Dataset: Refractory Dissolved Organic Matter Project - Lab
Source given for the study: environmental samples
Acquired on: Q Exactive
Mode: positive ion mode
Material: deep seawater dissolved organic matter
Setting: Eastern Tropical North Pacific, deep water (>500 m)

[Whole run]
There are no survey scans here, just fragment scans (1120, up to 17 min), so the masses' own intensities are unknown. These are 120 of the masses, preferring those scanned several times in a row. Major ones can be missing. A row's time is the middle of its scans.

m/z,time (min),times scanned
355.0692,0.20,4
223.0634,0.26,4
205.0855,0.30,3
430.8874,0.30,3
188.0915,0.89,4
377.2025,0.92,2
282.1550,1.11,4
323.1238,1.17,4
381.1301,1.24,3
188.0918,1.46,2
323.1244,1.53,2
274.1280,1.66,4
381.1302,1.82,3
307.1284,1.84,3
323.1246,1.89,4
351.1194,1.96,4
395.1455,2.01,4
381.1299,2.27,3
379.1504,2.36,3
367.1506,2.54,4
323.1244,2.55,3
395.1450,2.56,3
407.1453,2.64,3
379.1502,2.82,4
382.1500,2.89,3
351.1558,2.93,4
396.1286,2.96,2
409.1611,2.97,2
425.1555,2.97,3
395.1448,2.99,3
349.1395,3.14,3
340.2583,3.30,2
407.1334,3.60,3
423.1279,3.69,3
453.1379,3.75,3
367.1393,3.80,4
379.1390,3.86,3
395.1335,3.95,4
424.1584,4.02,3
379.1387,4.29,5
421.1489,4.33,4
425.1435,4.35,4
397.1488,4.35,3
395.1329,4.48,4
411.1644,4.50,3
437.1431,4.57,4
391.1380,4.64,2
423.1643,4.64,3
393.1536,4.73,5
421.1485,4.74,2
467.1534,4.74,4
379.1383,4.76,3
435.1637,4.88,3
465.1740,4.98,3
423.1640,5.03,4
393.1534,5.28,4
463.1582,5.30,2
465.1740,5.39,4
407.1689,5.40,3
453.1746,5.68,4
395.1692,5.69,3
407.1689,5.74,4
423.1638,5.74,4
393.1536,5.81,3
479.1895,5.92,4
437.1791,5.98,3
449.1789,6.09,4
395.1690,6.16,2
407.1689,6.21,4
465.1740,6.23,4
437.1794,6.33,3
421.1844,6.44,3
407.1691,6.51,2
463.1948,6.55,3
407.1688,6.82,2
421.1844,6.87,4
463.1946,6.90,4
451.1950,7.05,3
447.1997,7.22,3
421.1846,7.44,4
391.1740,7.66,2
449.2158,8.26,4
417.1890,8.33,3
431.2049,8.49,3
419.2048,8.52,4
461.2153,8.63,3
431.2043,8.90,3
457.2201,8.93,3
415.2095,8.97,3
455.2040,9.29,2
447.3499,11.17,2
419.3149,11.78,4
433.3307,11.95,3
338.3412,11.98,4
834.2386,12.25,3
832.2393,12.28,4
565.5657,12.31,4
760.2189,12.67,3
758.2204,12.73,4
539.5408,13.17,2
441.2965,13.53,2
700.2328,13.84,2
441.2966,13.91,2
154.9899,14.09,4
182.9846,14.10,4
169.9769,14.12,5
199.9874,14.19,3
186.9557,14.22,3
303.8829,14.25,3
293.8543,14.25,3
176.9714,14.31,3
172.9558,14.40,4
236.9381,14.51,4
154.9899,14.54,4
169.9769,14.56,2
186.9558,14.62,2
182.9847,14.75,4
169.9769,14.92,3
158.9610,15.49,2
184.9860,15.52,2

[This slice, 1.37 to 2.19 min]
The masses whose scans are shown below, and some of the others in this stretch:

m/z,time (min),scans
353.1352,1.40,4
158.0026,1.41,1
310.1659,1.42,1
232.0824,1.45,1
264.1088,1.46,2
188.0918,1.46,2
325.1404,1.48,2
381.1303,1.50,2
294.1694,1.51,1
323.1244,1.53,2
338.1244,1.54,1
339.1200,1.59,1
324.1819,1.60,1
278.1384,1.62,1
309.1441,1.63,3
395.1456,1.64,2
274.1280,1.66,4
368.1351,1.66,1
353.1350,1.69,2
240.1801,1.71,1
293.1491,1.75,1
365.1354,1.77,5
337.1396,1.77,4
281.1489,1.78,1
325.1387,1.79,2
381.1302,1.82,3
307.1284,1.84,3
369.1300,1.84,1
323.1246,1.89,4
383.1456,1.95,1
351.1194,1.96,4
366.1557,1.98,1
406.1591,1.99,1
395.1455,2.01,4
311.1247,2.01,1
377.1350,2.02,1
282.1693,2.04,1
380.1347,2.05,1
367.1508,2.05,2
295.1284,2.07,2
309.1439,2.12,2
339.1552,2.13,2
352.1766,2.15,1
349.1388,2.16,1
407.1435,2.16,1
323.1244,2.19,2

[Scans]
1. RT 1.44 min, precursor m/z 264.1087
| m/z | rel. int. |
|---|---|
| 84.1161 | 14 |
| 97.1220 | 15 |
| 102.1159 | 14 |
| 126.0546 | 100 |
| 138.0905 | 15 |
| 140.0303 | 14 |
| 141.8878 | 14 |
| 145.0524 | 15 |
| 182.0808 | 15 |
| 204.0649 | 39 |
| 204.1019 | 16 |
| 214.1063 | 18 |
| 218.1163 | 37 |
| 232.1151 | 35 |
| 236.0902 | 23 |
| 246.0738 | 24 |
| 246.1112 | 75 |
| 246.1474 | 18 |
Fragments with one fitting formula: 138.0905 C8H12NO+, 126.0546 C6H8NO2+.

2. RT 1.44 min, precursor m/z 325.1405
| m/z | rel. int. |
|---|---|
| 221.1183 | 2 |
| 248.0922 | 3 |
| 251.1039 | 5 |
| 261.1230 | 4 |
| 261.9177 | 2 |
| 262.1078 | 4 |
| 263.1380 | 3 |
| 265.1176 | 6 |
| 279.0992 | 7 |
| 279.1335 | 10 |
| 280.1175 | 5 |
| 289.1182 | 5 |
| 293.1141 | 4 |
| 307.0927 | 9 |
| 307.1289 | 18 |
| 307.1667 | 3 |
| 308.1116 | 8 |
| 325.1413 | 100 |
Mass differences fit H2O to 307.1289, CH3NO to 280.1175, CH2O2 to 279.1335, C2H6O to 279.0992.

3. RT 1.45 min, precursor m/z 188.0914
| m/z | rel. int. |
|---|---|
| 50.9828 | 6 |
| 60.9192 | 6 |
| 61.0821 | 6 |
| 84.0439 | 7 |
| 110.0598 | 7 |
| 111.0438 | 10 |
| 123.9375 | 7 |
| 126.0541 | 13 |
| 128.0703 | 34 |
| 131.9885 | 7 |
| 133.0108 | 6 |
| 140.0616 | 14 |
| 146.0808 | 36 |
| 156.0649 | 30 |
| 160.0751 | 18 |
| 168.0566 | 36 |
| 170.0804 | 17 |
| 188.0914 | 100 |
C8H14NO4+; most likely C8H13NO4 as [M+H]+. No structure assigned. This scan alone may not settle the call. Confidence 0.83.
Possible structures for C8H13NO4 [M+H]+ (probability):
- methyl (2S,4R)-1-acetyl-4-hydroxypyrrolidine-2-carboxylate, COC(=O)C1CC(O)CN1C(C)=O, p=0.08
- methyl (Z)-2-acetamido-4-methoxybut-2-enoate, COCC=C(NC(C)=O)C(=O)OC, p=0.06
- something else, p=0.86
Peak formulas, by exact mass:
- 84.0439 = C4H6NO+
- 110.0598 = C6H8NO+ loss of C2H6O3
- 111.0438 = C6H7O2+ loss of C2H7NO2
- 126.0541 = C6H8NO2+ loss of C2H6O2
- 128.0703 = C6H10NO2+ loss of C2H4O2
- 146.0808 = C6H12NO3+ loss of C2H2O
- 156.0649 = C7H10NO3+ loss of CH4O
- 170.0804 = C8H12NO3+ loss of H2O
- 188.0914 = precursor

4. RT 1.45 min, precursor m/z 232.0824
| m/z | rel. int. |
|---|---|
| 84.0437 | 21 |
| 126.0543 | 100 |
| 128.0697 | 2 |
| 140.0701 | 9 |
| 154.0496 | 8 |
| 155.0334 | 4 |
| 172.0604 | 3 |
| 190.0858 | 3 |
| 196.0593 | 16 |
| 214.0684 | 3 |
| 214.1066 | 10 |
Composition C9H14NO6+; not identified further. Confidence 1.00.
Peak formulas, by exact mass:
- 84.0437 = C4H6NO+
- 126.0543 = C6H8NO2+
- 140.0701 = C7H10NO2+ loss of C2H4O4
- 154.0496 = C7H8NO3+ loss of C2H6O3
- 196.0593 = C9H10NO4+ loss of 2 H2O

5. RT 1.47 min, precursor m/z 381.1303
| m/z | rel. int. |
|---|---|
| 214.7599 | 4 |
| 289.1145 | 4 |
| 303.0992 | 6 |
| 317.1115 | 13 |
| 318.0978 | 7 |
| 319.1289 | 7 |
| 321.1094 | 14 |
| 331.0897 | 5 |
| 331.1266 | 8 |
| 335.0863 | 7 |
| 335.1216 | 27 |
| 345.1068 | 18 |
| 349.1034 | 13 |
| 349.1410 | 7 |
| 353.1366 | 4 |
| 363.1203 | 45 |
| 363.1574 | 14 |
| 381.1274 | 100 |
Reads as metal adduct ion. Confidence 0.64.

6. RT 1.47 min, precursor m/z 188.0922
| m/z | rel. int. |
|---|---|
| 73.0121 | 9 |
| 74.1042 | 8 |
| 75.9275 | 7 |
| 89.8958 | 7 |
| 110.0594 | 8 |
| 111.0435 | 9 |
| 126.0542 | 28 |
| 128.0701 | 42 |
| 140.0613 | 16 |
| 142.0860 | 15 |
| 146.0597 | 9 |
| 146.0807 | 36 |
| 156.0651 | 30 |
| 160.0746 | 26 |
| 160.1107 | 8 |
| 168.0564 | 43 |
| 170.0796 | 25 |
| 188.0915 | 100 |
Composition C8H14NO4+; not identified further. Confidence 1.00.
Peak formulas, by exact mass:
- 110.0594 = C6H8NO+ loss of C2H6O3
- 111.0435 = C6H7O2+ loss of C2H7NO2
- 126.0542 = C6H8NO2+ loss of C2H6O2
- 128.0701 = C6H10NO2+ loss of C2H4O2
- 142.0860 = C7H12NO2+ loss of CH2O2
- 146.0807 = C6H12NO3+ loss of C2H2O
- 156.0651 = C7H10NO3+ loss of CH4O
- 170.0796 = C8H12NO3+ loss of H2O
- 188.0915 = precursor

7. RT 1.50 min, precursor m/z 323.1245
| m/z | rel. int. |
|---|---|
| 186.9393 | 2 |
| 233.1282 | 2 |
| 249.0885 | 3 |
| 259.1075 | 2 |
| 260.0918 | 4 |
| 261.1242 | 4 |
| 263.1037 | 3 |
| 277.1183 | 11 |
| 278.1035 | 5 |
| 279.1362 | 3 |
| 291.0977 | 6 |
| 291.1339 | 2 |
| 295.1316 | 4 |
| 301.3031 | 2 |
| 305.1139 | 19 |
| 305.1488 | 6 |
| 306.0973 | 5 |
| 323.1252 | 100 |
Mass differences fit H2O to 305.1139, CH4O to 291.0977, CH3NO to 278.1035, CH2O2 to 277.1183.

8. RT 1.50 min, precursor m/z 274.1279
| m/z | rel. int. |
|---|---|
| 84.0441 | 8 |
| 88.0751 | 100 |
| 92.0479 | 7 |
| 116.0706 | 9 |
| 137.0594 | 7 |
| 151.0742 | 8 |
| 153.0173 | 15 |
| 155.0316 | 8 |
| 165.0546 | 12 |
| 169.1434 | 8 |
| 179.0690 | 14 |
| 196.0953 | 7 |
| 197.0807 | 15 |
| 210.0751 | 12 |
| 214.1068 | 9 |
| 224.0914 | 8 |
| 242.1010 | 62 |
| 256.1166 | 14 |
Tentative composition C12H20NO6+. Confidence 0.68.
Peak formulas, by exact mass:
- 84.0441 = C4H6NO+
- 88.0751 = C4H10NO+
- 116.0706 = C5H10NO2+
- 137.0594 = C8H9O2+
- 151.0742 = C9H11O2+
- 165.0546 = C9H9O3+
- 179.0690 = C10H11O3+
- 196.0953 = C10H14NO3+ loss of C2H6O3
- 197.0807 = C10H13O4+ loss of C2H7NO2
- 210.0751 = C10H12NO4+
- 214.1068 = C10H16NO4+ loss of C2H4O2
- 224.0914 = C11H14NO4+
- 242.1010 = C11H16NO5+ loss of CH4O
- 256.1166 = C12H18NO5+ loss of H2O

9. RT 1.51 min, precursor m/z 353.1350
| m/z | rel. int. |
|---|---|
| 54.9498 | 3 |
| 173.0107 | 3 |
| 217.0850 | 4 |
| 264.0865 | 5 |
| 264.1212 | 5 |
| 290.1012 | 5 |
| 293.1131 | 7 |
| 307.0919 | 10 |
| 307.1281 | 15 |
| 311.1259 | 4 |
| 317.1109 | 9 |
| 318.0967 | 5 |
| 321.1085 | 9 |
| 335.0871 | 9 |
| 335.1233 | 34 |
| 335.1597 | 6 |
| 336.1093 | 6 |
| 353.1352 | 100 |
Ranked ion formulas (unconfirmed): C16H21N2O7+ 0.30. Mass differences fit H2O to 335.1233, CH4O to 321.1085, CH2O2 to 307.1281, C2H6O to 307.0919.

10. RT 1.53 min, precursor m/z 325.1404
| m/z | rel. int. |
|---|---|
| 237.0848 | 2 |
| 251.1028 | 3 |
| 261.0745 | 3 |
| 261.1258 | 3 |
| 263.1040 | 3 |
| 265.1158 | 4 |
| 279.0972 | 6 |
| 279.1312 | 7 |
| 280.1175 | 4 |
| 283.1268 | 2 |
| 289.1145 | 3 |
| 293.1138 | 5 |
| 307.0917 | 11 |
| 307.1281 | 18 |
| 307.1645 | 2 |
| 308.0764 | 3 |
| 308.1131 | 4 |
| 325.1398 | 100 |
Composition C15H21N2O6+; not identified further. This scan alone may not settle the call.

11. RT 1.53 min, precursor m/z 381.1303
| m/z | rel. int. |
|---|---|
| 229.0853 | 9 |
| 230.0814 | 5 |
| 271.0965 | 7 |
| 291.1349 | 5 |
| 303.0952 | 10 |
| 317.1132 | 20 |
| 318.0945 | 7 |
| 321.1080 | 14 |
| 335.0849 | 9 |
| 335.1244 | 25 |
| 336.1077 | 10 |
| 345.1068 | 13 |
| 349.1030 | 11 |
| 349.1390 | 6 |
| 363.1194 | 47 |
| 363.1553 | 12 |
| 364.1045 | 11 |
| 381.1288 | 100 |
Tentative composition C20H22NaO6+. This scan alone may not settle the call. Confidence 0.83.
Peak formulas, by exact mass:
- 229.0853 = C14H13O3+
- 271.0965 = C16H15O4+
- 291.1349 = C18H20NaO2+ loss of C2H2O4
- 317.1132 = C19H18NaO3+ loss of CH2O2 + H2O
- 321.1080 = C18H18NaO4+ loss of C2H4O2
- 335.1244 = C19H20NaO4+ loss of CH2O2
- 349.1030 = C19H18NaO5+ loss of CH4O
- 363.1194 = C20H20NaO5+ loss of H2O
- 381.1288 = precursor

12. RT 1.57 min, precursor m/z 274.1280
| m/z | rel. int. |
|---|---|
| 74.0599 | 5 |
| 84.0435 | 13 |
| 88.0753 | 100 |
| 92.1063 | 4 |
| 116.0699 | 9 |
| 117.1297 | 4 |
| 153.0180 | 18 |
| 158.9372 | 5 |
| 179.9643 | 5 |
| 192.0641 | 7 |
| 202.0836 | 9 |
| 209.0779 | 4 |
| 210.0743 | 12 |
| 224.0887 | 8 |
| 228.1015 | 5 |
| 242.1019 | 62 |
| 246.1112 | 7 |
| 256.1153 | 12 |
Tentative composition C12H20NO6+. Confidence 0.56.
Peak formulas, by exact mass:
- 74.0599 = C3H8NO+
- 84.0435 = C4H6NO+
- 88.0753 = C4H10NO+
- 116.0699 = C5H10NO2+
- 192.0641 = C10H10NO3+
- 210.0743 = C10H12NO4+
- 242.1019 = C11H16NO5+ loss of CH4O

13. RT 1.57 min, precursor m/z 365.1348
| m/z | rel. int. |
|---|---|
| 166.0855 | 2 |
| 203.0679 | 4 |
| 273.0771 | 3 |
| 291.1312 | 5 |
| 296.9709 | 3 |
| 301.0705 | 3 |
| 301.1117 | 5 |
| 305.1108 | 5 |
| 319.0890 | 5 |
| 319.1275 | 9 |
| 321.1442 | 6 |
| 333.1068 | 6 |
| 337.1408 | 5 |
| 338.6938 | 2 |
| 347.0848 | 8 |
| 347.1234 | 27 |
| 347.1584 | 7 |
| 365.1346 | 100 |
Reads as metal adduct ion. Confidence 0.54.

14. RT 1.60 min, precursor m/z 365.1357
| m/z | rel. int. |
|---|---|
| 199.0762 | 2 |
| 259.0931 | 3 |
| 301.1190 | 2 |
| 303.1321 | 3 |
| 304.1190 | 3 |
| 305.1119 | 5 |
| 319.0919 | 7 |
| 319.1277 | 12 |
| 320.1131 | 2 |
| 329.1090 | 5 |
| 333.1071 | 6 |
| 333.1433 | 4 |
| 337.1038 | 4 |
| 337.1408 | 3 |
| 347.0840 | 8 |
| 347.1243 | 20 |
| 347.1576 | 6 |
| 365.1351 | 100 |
Reads as metal adduct ion. Confidence 0.54.

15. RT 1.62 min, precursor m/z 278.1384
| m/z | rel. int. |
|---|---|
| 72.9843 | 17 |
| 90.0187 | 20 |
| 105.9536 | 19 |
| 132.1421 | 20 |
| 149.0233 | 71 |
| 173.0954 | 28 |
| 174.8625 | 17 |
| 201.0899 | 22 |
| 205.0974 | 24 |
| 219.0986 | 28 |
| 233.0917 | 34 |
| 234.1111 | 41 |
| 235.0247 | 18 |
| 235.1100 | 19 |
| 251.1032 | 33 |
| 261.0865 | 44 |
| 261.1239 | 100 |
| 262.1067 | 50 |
Tentative composition C15H20NO4+. This scan alone may not settle the call. Some main peaks are unassigned, so the spectrum may be mixed.

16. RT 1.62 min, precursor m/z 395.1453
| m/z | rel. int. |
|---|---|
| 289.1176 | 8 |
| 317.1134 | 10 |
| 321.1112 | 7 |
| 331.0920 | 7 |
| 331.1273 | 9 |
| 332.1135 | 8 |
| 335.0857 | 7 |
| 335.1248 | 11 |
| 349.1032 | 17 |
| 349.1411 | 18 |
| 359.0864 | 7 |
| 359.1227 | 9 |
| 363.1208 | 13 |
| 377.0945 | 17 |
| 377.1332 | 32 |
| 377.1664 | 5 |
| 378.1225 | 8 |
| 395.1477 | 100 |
Reads as metal adduct ion. Confidence 0.67.

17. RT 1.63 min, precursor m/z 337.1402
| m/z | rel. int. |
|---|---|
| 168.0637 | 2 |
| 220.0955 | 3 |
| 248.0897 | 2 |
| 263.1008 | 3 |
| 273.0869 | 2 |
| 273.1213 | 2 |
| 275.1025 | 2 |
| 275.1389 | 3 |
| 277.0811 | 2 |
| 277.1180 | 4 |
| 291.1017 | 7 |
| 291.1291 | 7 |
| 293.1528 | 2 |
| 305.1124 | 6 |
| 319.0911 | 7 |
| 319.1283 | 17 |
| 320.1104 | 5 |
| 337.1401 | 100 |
Mass differences fit H2O to 319.1283, CH4O to 305.1124, C2H4O2 to 277.1180.

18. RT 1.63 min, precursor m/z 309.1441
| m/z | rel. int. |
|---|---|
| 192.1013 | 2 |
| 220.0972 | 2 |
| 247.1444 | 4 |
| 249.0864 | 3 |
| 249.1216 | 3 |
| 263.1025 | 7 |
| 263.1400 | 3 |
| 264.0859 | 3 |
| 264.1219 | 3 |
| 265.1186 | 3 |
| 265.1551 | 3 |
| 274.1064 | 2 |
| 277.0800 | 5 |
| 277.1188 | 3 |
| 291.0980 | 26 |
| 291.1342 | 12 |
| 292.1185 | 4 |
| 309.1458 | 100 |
Likely calcium adduct ion: CaC12H26N2O3Na+. Confidence 0.67.

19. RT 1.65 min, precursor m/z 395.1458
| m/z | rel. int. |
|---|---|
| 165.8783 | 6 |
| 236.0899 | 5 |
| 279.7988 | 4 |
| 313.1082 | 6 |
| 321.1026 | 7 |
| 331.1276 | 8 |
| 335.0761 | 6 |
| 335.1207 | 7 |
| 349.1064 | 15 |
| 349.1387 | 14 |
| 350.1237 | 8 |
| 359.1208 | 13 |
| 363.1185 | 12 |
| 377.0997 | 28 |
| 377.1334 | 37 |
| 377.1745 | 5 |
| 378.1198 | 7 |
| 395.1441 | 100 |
Reads as metal adduct ion. Confidence 0.67.

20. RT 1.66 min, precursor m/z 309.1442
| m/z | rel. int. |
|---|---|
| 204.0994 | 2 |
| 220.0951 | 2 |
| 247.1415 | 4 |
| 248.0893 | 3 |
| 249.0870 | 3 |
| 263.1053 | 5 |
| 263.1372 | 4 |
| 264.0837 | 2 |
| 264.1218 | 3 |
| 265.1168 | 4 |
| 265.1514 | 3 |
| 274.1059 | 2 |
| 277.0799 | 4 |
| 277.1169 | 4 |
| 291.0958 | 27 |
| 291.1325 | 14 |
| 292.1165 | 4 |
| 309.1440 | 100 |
Composition C15H21N2O5+; not identified further. This scan alone may not settle the call.

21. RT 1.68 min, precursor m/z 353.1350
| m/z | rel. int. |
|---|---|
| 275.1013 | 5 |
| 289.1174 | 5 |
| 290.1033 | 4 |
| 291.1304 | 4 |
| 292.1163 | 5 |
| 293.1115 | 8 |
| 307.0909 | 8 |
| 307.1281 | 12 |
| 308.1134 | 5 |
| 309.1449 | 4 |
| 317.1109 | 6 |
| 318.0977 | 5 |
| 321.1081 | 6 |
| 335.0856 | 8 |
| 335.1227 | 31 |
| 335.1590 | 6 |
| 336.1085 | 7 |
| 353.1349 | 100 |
Ranked ion formulas (unconfirmed): C16H21N2O7+ 0.45. Mass differences fit NH3 to 336.1085, H2O to 335.1227, CH4O to 321.1081, CH2O2 to 307.1281.

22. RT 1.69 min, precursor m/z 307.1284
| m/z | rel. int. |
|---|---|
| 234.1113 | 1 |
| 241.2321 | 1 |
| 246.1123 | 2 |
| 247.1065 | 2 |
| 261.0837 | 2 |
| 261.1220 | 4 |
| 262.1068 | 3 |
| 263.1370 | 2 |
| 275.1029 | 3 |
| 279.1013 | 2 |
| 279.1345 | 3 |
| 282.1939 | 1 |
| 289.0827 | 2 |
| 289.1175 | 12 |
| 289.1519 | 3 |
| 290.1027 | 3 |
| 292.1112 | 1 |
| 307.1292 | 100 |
Composition C15H19N2O5+; not identified further. Confidence 0.99.
Peak formulas, by exact mass:
- 234.1113 = C13H16NO3+ loss of C2H3NO2
- 246.1123 = C14H16NO3+ loss of CH3NO2
- 247.1065 = C13H15N2O3+ loss of C2H4O2
- 261.1220 = C14H17N2O3+ loss of CH2O2
- 262.1068 = C14H16NO4+ loss of CH3NO
- 263.1370 = C14H19N2O3+ loss of CO2
- 289.1175 = C15H17N2O4+ loss of H2O
- 307.1292 = precursor

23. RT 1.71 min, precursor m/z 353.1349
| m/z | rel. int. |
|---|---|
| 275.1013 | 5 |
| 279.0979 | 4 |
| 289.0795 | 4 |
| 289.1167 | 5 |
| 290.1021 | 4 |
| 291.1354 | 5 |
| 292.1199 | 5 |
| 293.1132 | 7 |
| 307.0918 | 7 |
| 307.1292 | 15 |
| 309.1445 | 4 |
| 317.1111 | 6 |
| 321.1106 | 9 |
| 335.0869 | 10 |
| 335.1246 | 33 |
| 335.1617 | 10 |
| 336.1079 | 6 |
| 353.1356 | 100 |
Mass differences fit H2O to 335.1246, CH2O2 to 307.1292, C2H6O to 307.0918, C2H4O2 to 293.1132.

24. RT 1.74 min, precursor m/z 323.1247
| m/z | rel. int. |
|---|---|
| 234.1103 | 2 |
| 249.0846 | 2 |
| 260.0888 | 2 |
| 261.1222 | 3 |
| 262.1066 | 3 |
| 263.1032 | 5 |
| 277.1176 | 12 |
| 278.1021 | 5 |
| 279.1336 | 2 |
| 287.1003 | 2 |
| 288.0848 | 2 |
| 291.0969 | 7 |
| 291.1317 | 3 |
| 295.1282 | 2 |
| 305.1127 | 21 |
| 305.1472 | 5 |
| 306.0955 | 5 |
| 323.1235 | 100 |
Composition C15H19N2O6+; not identified further. Confidence 0.99.
Peak formulas, by exact mass:
- 261.1222 = C14H17N2O3+ loss of CH2O3
- 262.1066 = C14H16NO4+ loss of CH3NO2
- 277.1176 = C14H17N2O4+ loss of CH2O2
- 278.1021 = C14H16NO5+ loss of CH3NO
- 279.1336 = C14H19N2O4+ loss of CO2
- 287.1003 = C15H15N2O4+ loss of 2 H2O
- 288.0848 = C15H14NO5+ loss of H2O + NH3
- 291.0969 = C14H15N2O5+ loss of CH4O
- 295.1282 = C14H19N2O5+ loss of CO
- 305.1127 = C15H17N2O5+ loss of H2O
- 306.0955 = C15H16NO6+ loss of NH3
- 323.1235 = precursor

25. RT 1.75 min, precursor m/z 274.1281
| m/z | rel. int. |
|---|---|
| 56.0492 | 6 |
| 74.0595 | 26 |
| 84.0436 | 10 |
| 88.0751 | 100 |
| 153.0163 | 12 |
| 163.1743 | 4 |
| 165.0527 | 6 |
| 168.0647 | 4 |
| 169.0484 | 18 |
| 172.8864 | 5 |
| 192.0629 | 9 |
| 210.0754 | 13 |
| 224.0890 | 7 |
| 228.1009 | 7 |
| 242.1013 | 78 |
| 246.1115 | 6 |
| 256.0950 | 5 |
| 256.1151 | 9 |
Tentative composition C12H20NO6+. Confidence 0.56.
Peak formulas, by exact mass:
- 56.0492 = C3H6N+
- 74.0595 = C3H8NO+
- 84.0436 = C4H6NO+
- 88.0751 = C4H10NO+
- 168.0647 = C8H10NO3+
- 169.0484 = C8H9O4+
- 210.0754 = C10H12NO4+
- 242.1013 = C11H16NO5+ loss of CH4O

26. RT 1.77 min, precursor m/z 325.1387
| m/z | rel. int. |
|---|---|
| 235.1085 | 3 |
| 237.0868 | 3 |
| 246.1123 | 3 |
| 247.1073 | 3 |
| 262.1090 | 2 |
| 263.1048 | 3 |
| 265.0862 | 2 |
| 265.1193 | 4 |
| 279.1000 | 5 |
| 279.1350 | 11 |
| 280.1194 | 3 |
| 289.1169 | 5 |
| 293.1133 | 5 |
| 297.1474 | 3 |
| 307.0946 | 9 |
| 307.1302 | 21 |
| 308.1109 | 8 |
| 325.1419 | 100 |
Mass differences fit NH3 to 308.1109, 2 H2O to 289.1169.

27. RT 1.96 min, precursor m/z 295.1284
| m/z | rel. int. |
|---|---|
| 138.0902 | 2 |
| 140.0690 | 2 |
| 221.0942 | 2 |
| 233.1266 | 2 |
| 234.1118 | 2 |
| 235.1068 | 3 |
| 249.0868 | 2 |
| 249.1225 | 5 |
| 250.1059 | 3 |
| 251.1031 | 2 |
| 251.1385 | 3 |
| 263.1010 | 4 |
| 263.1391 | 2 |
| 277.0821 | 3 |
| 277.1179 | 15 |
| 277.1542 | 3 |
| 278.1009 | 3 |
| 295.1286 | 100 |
Composition C14H19N2O5+; not identified further. Confidence 0.95.
Peak formulas, by exact mass:
- 138.0902 = C8H12NO+
- 140.0690 = C7H10NO2+
- 233.1266 = C13H17N2O2+ loss of CH2O3
- 234.1118 = C13H16NO3+ loss of CH3NO2
- 235.1068 = C12H15N2O3+ loss of C2H4O2
- 249.0868 = C12H13N2O4+ loss of C2H6O
- 249.1225 = C13H17N2O3+ loss of CH2O2
- 250.1059 = C13H16NO4+ loss of CH3NO
- 251.1385 = C13H19N2O3+ loss of CO2
- 263.1010 = C13H15N2O4+ loss of CH4O
- 277.1179 = C14H17N2O4+ loss of H2O
- 278.1009 = C14H16NO5+ loss of NH3
- 295.1286 = precursor

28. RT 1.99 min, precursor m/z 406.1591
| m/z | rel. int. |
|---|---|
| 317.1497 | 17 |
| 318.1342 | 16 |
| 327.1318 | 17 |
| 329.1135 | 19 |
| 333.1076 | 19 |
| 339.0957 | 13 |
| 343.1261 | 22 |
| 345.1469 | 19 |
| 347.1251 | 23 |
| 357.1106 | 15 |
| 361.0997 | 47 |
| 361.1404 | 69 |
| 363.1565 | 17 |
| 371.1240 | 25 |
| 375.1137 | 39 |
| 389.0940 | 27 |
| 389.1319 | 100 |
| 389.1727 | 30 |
Mass differences fit NH3 to 389.1319, C2H7N to 361.0997.

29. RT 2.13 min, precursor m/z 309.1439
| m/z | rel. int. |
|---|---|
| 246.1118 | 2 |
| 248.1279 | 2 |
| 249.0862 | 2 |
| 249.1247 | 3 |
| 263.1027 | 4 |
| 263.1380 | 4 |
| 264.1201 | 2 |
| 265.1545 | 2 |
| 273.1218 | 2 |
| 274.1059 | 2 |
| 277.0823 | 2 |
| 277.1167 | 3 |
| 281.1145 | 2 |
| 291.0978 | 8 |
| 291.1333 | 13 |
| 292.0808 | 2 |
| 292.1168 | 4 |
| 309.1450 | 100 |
Composition C15H21N2O5+; not identified further. Confidence 1.00.
Peak formulas, by exact mass:
- 246.1118 = C14H16NO3+ loss of CH5NO2
- 248.1279 = C14H18NO3+ loss of CH3NO2
- 249.0862 = C12H13N2O4+ loss of C3H8O
- 263.1380 = C14H19N2O3+ loss of CH2O2
- 265.1545 = C14H21N2O3+ loss of CO2
- 273.1218 = C15H17N2O3+ loss of 2 H2O
- 274.1059 = C15H16NO4+ loss of H2O + NH3
- 277.1167 = C14H17N2O4+ loss of CH4O
- 291.1333 = C15H19N2O4+ loss of H2O
- 292.1168 = C15H18NO5+ loss of NH3
- 309.1450 = precursor

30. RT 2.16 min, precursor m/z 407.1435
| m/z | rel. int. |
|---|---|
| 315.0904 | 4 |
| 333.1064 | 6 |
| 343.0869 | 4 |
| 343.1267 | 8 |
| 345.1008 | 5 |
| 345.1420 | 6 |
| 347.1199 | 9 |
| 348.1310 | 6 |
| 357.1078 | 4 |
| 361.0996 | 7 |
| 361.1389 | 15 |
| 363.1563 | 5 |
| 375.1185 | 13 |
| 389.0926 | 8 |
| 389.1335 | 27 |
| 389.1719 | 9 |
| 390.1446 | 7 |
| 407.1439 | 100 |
Ranked ion formulas (unconfirmed): C19H23N2O8+ 0.92. The first would be C19H22N2O8 as [M+H]+. Assuming C19H23N2O8+: assigned ions: 389.1335 C19H21N2O7+, 375.1185 C18H19N2O7+, 361.1389 C18H21N2O6+, 357.1078 C18H17N2O6+, 345.1420 C18H21N2O5+, 343.1267 C18H19N2O5+, 333.1064 C16H17N2O6+. Mass differences fit CH2O2 + H2O to 343.1267.

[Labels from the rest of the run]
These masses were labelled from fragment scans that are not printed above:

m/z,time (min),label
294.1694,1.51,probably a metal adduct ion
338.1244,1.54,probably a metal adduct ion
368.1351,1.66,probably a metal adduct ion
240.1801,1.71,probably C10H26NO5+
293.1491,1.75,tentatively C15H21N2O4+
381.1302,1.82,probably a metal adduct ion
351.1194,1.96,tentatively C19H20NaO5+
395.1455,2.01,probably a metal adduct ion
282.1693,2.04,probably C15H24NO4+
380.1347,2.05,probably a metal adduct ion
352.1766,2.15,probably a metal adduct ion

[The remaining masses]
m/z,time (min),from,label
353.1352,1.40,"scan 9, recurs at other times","no label (perhaps background, or a peak's tail)"
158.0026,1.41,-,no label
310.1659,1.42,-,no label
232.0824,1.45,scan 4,C9H14NO6+
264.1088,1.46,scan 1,no label
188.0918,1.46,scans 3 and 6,probably C8H13NO4 [M+H]+
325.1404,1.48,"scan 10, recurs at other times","probably C15H21N2O6+ (perhaps background, or a peak's tail)"
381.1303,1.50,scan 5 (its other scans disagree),probably a metal adduct ion
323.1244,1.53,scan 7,no label
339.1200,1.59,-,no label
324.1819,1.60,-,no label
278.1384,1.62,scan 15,tentatively C15H20NO4+ (the spectrum may be mixed)
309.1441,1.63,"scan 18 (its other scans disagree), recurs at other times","probably a calcium adduct ion (perhaps background, or a peak's tail)"
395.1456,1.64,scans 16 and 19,probably a metal adduct ion
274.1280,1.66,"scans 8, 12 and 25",tentatively C12H20NO6+
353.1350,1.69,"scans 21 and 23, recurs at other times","no label (perhaps background, or a peak's tail)"
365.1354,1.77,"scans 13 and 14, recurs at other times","probably a metal adduct ion (perhaps background, or a peak's tail)"
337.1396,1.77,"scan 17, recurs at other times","no label (perhaps background, or a peak's tail)"
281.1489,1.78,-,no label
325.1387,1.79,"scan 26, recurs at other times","no label (perhaps background, or a peak's tail)"
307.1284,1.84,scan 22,C15H19N2O5+
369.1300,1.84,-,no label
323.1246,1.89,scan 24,C15H19N2O6+
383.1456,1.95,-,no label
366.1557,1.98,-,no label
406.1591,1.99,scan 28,no label
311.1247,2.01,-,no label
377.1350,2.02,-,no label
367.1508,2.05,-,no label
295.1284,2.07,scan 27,C14H19N2O5+
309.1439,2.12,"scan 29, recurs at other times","C15H21N2O5+ (perhaps background, or a peak's tail)"
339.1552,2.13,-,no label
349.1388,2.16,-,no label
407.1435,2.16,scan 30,no label
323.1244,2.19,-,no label